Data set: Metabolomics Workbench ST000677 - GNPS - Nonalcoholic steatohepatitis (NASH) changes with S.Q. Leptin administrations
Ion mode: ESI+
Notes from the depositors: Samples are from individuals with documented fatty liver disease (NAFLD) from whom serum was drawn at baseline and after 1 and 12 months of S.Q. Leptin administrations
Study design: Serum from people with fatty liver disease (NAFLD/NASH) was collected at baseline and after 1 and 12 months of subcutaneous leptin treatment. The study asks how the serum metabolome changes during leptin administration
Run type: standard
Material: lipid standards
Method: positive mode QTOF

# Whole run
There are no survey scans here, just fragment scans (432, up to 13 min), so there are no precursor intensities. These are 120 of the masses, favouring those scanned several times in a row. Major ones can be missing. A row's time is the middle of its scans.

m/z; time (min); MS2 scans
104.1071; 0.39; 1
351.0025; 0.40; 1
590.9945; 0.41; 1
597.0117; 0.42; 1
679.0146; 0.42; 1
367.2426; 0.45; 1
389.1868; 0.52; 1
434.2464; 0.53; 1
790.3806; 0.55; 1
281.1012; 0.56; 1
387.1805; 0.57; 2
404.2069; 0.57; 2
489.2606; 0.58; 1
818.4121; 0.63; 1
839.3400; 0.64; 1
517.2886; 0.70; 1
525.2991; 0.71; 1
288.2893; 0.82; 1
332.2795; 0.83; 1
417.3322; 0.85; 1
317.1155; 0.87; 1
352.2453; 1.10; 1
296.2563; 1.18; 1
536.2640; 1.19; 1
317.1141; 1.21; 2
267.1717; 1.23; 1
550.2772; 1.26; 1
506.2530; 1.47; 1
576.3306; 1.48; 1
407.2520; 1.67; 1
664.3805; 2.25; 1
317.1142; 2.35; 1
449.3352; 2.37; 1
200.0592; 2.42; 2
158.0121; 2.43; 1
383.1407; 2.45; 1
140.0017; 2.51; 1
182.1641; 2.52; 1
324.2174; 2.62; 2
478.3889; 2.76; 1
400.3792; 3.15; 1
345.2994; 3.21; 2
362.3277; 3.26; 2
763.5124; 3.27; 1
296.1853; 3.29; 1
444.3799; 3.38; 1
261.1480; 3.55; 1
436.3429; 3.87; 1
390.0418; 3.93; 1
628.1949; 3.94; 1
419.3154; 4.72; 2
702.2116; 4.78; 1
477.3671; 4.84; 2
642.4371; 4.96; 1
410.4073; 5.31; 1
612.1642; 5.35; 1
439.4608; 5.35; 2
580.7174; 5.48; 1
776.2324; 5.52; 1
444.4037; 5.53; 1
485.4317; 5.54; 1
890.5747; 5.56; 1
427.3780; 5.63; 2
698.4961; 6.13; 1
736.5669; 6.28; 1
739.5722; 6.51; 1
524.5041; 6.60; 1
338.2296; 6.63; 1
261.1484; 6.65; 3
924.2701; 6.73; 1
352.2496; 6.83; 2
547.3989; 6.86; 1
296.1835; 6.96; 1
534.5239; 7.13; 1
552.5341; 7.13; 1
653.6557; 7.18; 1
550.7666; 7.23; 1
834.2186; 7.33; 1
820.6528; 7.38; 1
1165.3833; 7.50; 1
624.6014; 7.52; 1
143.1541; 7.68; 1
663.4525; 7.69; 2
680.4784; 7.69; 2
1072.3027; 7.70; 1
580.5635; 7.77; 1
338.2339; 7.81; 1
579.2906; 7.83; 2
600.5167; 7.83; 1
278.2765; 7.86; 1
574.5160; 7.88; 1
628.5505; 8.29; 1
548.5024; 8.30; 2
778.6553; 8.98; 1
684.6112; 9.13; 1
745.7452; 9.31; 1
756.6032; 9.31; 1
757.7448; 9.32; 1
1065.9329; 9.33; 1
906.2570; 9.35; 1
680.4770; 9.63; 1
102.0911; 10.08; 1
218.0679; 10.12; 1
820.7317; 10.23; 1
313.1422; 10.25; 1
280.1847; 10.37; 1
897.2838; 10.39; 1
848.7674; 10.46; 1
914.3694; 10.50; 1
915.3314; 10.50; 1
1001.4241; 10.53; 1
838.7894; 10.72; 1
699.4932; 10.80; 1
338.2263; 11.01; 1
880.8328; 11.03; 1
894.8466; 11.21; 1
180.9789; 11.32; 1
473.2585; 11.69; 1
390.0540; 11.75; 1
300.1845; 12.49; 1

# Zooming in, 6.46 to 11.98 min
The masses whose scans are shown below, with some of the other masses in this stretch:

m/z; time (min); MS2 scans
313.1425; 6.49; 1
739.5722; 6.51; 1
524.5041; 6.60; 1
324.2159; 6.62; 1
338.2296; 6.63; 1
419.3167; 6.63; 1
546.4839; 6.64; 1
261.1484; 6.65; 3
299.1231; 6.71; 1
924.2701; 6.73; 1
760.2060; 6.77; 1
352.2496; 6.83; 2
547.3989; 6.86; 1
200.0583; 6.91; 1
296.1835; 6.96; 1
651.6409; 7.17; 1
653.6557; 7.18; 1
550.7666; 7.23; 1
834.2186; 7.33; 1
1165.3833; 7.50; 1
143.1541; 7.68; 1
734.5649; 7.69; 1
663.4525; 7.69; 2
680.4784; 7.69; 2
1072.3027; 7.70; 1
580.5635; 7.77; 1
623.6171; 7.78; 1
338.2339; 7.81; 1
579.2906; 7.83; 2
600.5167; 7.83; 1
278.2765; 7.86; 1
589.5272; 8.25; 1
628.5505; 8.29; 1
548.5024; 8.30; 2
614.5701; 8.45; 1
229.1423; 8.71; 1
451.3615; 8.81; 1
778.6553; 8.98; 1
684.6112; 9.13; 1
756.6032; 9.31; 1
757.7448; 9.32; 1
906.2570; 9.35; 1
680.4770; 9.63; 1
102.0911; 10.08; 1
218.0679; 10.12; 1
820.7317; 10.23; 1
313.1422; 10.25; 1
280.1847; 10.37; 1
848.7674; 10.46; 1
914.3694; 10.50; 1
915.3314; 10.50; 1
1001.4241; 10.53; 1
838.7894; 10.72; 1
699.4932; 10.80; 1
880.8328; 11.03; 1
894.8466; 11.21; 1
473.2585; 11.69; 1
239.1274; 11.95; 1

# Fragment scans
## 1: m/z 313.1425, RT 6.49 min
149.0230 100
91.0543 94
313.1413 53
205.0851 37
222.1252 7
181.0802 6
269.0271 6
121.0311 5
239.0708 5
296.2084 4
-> [M+H]+ of C19H20O4; probably Benzyl butyl phthalate, CCCCOC(=O)c1ccccc1C(=O)OCc1ccccc1 or a near isomer. Estimated probability 0.81.
Peaks:
- m/z 313.1413 C19H21O4+ (precursor)
- m/z 239.0708 C15H11O3+
- m/z 205.0851 C12H13O3+
- m/z 149.0230 C8H5O3+
- m/z 91.0543 C7H7+
Possible structures for C19H20O4 [M+H]+ (probability):
- Benzyl butyl phthalate, CCCCOC(=O)c1ccccc1C(=O)OCc1ccccc1, p=0.45
- something else, p=0.55

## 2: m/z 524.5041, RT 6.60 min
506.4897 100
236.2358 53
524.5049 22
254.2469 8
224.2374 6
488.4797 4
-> Probably Cer 33:1;O2, C33H65NO3, as [M+H]+. Estimated probability 0.80.
Peaks:
- m/z 524.5049 C33H66NO3+ (precursor)
- m/z 506.4897 C33H64NO2+
- m/z 488.4797 C33H62NO+
- m/z 254.2469 C16H32NO+
- m/z 236.2358 C16H30N+
- m/z 224.2374 C15H30N+

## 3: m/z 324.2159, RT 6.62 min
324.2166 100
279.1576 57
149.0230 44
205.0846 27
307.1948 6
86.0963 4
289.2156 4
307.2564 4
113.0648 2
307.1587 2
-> Mass differences fit C2H7N to 279.1576. Candidate ion formulas, none certain: C18H30NO4+, score 0.64. If C18H30NO4+: assigned ions: 279.1576 C16H23O4+, 149.0230 C8H5O3+, 86.0963 C5H12N+.

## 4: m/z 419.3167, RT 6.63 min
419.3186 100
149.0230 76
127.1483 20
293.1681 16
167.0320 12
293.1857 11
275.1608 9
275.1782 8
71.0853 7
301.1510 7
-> C26H43O4+; most likely C26H42O4 as [M+H]+. No structure assigned. Estimated probability 0.75. Likely class: Benzene and substituted derivatives.
Peaks:
- m/z 419.3186 C26H43O4+ (precursor)
- m/z 275.1608 C17H23O3+
- m/z 167.0320 C8H7O4+
- m/z 149.0230 C8H5O3+
- m/z 127.1483 C9H19+
- m/z 71.0853 C5H11+

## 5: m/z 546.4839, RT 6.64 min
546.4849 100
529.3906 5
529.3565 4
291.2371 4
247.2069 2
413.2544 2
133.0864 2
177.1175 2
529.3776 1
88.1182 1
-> Elutes with scan 2, and the two masses fit one molecule, C33H65NO3, as [M+H]+ there and [M+Na]+ here. That would make the ion C33H65NNaO3+.

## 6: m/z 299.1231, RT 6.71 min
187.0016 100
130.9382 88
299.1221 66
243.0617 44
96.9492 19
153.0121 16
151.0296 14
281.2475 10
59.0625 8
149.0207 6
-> C12H28O2PS2+; most likely C12H27O2PS2 as [M+H]+. No structure assigned. Estimated probability 0.92.
Peaks:
- m/z 299.1221 C12H28O2PS2+ (precursor)
- m/z 243.0617 C8H20O2PS2+
- m/z 187.0016 C4H12O2PS2+
- m/z 153.0121 C4H10O2PS+
- m/z 130.9382 H4O2PS2+
- m/z 96.9492 H2O2PS+
Possible structures for C12H27O2PS2 [M+H]+ (probability):
- 1-bis(butylsulfanyl)phosphoryloxybutane, CCCCOP(=O)(SCCCC)SCCCC, p=0.08
- CC(C)COP(=O)(SCC(C)C)SCC(C)C, p=0.08
- 2-bis(butan-2-ylsulfanyl)phosphoryloxybutane, CCC(C)OP(=O)(SC(C)CC)SC(C)CC, p=0.03
- something else, p=0.81

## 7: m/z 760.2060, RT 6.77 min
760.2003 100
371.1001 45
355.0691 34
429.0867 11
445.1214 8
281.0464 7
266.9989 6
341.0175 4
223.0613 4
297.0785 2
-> Reads as siloxane background ion. Estimated probability 0.95.

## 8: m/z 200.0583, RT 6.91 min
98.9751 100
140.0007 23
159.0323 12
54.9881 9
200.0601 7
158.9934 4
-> Likely calcium adduct ion: CaC7H14NO3+. Estimated probability 0.58.

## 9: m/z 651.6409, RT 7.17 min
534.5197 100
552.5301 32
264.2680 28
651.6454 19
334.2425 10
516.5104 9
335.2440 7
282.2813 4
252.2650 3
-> [M+NH4]+ of Cer 41:2;O2, C41H79NO3. Estimated probability 0.91.
Peaks:
- m/z 651.6454 C41H83N2O3+ (precursor)
- m/z 552.5301 C35H70NO3+
- m/z 534.5197 C35H68NO2+
- m/z 264.2680 C18H34N+

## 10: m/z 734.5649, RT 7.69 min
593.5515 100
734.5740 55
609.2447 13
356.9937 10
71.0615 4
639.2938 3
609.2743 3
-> PE 35:0, C40H80NO8P, [M+H]+; phosphatidylethanolamine by its class-specific fragments.
Peaks:
- m/z 734.5740 C40H81NO8P+ (precursor)
- m/z 593.5515 C38H73O4+

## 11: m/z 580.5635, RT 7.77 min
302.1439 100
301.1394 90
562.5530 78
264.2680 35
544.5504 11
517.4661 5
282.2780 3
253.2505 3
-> Cer 18:1;O2/19:0, C37H73NO3, [M+H]+; ceramide by its class-specific fragments.
Peaks:
- m/z 562.5530 C37H72NO2+
- m/z 264.2680 C18H34N+

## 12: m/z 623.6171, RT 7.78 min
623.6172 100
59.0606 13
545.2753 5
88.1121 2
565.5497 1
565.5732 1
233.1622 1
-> Small ions: 88.1121 C5H14N+, 59.0606 C2H7N2+.

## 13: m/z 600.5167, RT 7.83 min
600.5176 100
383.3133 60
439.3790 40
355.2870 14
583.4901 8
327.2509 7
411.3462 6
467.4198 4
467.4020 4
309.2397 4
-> triacylglycerol; TG 32:0; C35H66O6; [M+NH4]+.
Peaks:
- m/z 600.5176 C35H70NO6+ (precursor)
- m/z 583.4901 C35H67O6+
- m/z 467.4198 C33H55O+
- m/z 439.3790 C27H51O4+
- m/z 411.3462 C25H47O4+
- m/z 383.3133 C23H43O4+
- m/z 355.2870 C21H39O4+
- m/z 327.2509 C19H35O4+
- m/z 309.2397 C19H33O3+

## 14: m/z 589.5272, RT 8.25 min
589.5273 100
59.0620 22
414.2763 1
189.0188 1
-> Ion formula C37H69N2O3+; adduct and structure open. This ion alone may not settle the call. Estimated probability 0.91.
Peaks:
- m/z 589.5273 C37H69N2O3+ (precursor)
- m/z 59.0620 C2H7N2+

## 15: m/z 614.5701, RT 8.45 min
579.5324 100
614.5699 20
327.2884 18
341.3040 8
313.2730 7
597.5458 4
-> Ion formula probably C37H76NO5+.
Peaks:
- m/z 614.5699 C37H76NO5+ (precursor)
- m/z 579.5324 C37H71O4+
- m/z 341.3040 C21H41O3+
- m/z 327.2884 C20H39O3+
- m/z 313.2730 C19H37O3+

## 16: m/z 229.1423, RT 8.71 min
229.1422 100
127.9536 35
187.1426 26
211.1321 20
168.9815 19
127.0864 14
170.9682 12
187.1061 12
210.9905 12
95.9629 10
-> Ion formula probably C12H21O4+. The call may need more than this one scan.

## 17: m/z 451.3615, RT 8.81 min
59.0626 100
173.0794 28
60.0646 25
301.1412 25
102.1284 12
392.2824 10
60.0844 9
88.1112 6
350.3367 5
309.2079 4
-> Small ions: 102.1284 C6H16N+, 88.1112 C5H14N+.

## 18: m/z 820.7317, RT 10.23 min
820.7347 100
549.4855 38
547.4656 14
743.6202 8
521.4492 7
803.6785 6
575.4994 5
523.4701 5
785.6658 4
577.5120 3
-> C51H98NO6+; most likely C51H94O6 as [M+NH4]+. No structure assigned. Estimated probability 0.95. Likely class: Glycerolipids.
Peaks:
- m/z 820.7347 C51H98NO6+ (precursor)
- m/z 577.5120 C37H69O4+
- m/z 575.4994 C37H67O4+
- m/z 549.4855 C35H65O4+
- m/z 547.4656 C35H63O4+
- m/z 523.4701 C33H63O4+
- m/z 521.4492 C33H61O4+

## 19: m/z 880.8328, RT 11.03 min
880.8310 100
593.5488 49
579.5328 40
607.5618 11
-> C55H110NO6+; most likely C55H106O6 as [M+NH4]+. No structure assigned. Estimated probability 1.00.
Peaks:
- m/z 880.8310 C55H110NO6+ (precursor)
- m/z 607.5618 C39H75O4+
- m/z 593.5488 C38H73O4+
- m/z 579.5328 C37H71O4+

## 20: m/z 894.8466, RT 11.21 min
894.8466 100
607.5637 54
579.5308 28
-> C56H112NO6+; most likely C56H108O6 as [M+NH4]+. No structure assigned. Estimated probability 1.00. Likely class: Glycerolipids.
Peaks:
- m/z 894.8466 C56H112NO6+ (precursor)
- m/z 607.5637 C39H75O4+
- m/z 579.5308 C37H71O4+

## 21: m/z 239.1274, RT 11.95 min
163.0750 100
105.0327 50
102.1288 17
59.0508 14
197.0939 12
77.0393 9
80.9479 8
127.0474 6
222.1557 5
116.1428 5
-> C13H19O4+; most likely C13H18O4 as [M+H]+. No structure assigned. Estimated probability 0.96. Likely class: Benzene and substituted derivatives.
Peaks:
- m/z 163.0750 C10H11O2+
- m/z 105.0327 C7H5O+
- m/z 77.0393 C6H5+
- m/z 59.0508 C3H7O+
Possible structures for C13H18O4 [M+H]+ (probability):
- 1-(2-hydroxypropoxy)propan-2-yl benzoate, CC(O)COCC(C)OC(=O)c1ccccc1, p=0.09
- 1-(1-hydroxypropan-2-yloxy)propan-2-yl benzoate, CC(CO)OCC(C)OC(=O)c1ccccc1, p=0.05
- 2-(2-hydroxypropoxy)propyl benzoate, CC(O)COC(C)COC(=O)c1ccccc1, p=0.03
- 3-(3-hydroxypropoxy)propyl benzoate, O=C(OCCCOCCCO)c1ccccc1, p=0.03
- something else, p=0.80

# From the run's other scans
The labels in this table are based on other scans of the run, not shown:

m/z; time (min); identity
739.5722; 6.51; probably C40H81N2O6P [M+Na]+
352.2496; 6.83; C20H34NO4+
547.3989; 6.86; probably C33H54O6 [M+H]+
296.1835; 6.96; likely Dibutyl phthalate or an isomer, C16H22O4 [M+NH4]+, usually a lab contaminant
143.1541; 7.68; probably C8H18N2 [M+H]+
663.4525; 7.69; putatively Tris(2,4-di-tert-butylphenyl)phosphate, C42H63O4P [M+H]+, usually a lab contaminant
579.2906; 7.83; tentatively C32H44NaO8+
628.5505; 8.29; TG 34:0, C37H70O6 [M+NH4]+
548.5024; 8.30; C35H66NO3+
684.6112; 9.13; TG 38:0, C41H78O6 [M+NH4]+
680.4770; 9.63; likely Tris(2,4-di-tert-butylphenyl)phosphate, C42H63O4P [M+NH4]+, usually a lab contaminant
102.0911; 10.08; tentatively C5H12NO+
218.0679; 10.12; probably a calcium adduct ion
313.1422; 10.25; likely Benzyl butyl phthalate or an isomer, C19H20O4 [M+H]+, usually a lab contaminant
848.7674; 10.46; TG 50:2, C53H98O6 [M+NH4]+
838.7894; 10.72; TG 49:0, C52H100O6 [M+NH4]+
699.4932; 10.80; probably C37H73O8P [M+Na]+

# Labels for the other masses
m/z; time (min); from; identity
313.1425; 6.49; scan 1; likely Benzyl butyl phthalate or an isomer, C19H20O4 [M+H]+, usually a lab contaminant
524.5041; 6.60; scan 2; likely Cer 33:1;O2, C33H65NO3 [M+H]+
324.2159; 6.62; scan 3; unassigned
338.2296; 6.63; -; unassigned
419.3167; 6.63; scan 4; probably C26H42O4 [M+H]+
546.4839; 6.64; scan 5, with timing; probably [M+Na]+ of the molecule that gives 524.5041 (likely Cer 33:1;O2)
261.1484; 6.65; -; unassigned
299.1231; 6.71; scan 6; probably C12H27O2PS2 [M+H]+
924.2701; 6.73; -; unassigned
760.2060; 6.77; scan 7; probably a siloxane background ion
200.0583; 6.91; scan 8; probably a calcium adduct ion
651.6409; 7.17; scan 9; Cer 41:2;O2, C41H79NO3 [M+NH4]+
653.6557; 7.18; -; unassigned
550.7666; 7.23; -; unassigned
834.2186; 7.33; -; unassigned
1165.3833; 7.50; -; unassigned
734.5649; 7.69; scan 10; PE 35:0, C40H80NO8P [M+H]+
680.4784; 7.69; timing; probably [M+NH4]+ of the molecule that gives 663.4525 (putatively Tris(2,4-di-tert-butylphenyl)phosphate), usually a lab contaminant
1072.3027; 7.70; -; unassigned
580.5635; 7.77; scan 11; Cer 18:1;O2/19:0, C37H73NO3 [M+H]+
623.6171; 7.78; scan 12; unassigned
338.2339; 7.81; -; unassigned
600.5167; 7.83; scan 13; TG 32:0, C35H66O6 [M+NH4]+
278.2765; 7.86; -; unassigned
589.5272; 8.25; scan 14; probably C37H69N2O3+
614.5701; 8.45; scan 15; tentatively C37H76NO5+
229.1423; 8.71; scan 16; tentatively C12H21O4+
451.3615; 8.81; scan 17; unassigned
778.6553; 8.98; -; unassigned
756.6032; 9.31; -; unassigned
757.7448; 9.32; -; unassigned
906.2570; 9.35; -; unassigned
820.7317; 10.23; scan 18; probably C51H94O6 [M+NH4]+
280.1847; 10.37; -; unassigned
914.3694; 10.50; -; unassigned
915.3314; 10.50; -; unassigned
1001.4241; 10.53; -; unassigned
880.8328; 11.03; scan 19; probably C55H106O6 [M+NH4]+
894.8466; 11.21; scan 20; probably C56H108O6 [M+NH4]+
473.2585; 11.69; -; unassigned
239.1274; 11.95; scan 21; probably C13H18O4 [M+H]+

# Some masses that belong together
- At 6.60 min, 2 masses probably come from one molecule, likely Cer 33:1;O2 (C33H65NO3): 524.5041 [M+H]+ and 546.4839 [M+Na]+.
- At 7.69 min, 2 masses probably come from one molecule, putatively Tris(2,4-di-tert-butylphenyl)phosphate (C42H63O4P), usually a lab contaminant: 663.4525 [M+H]+ and 680.4784 [M+NH4]+.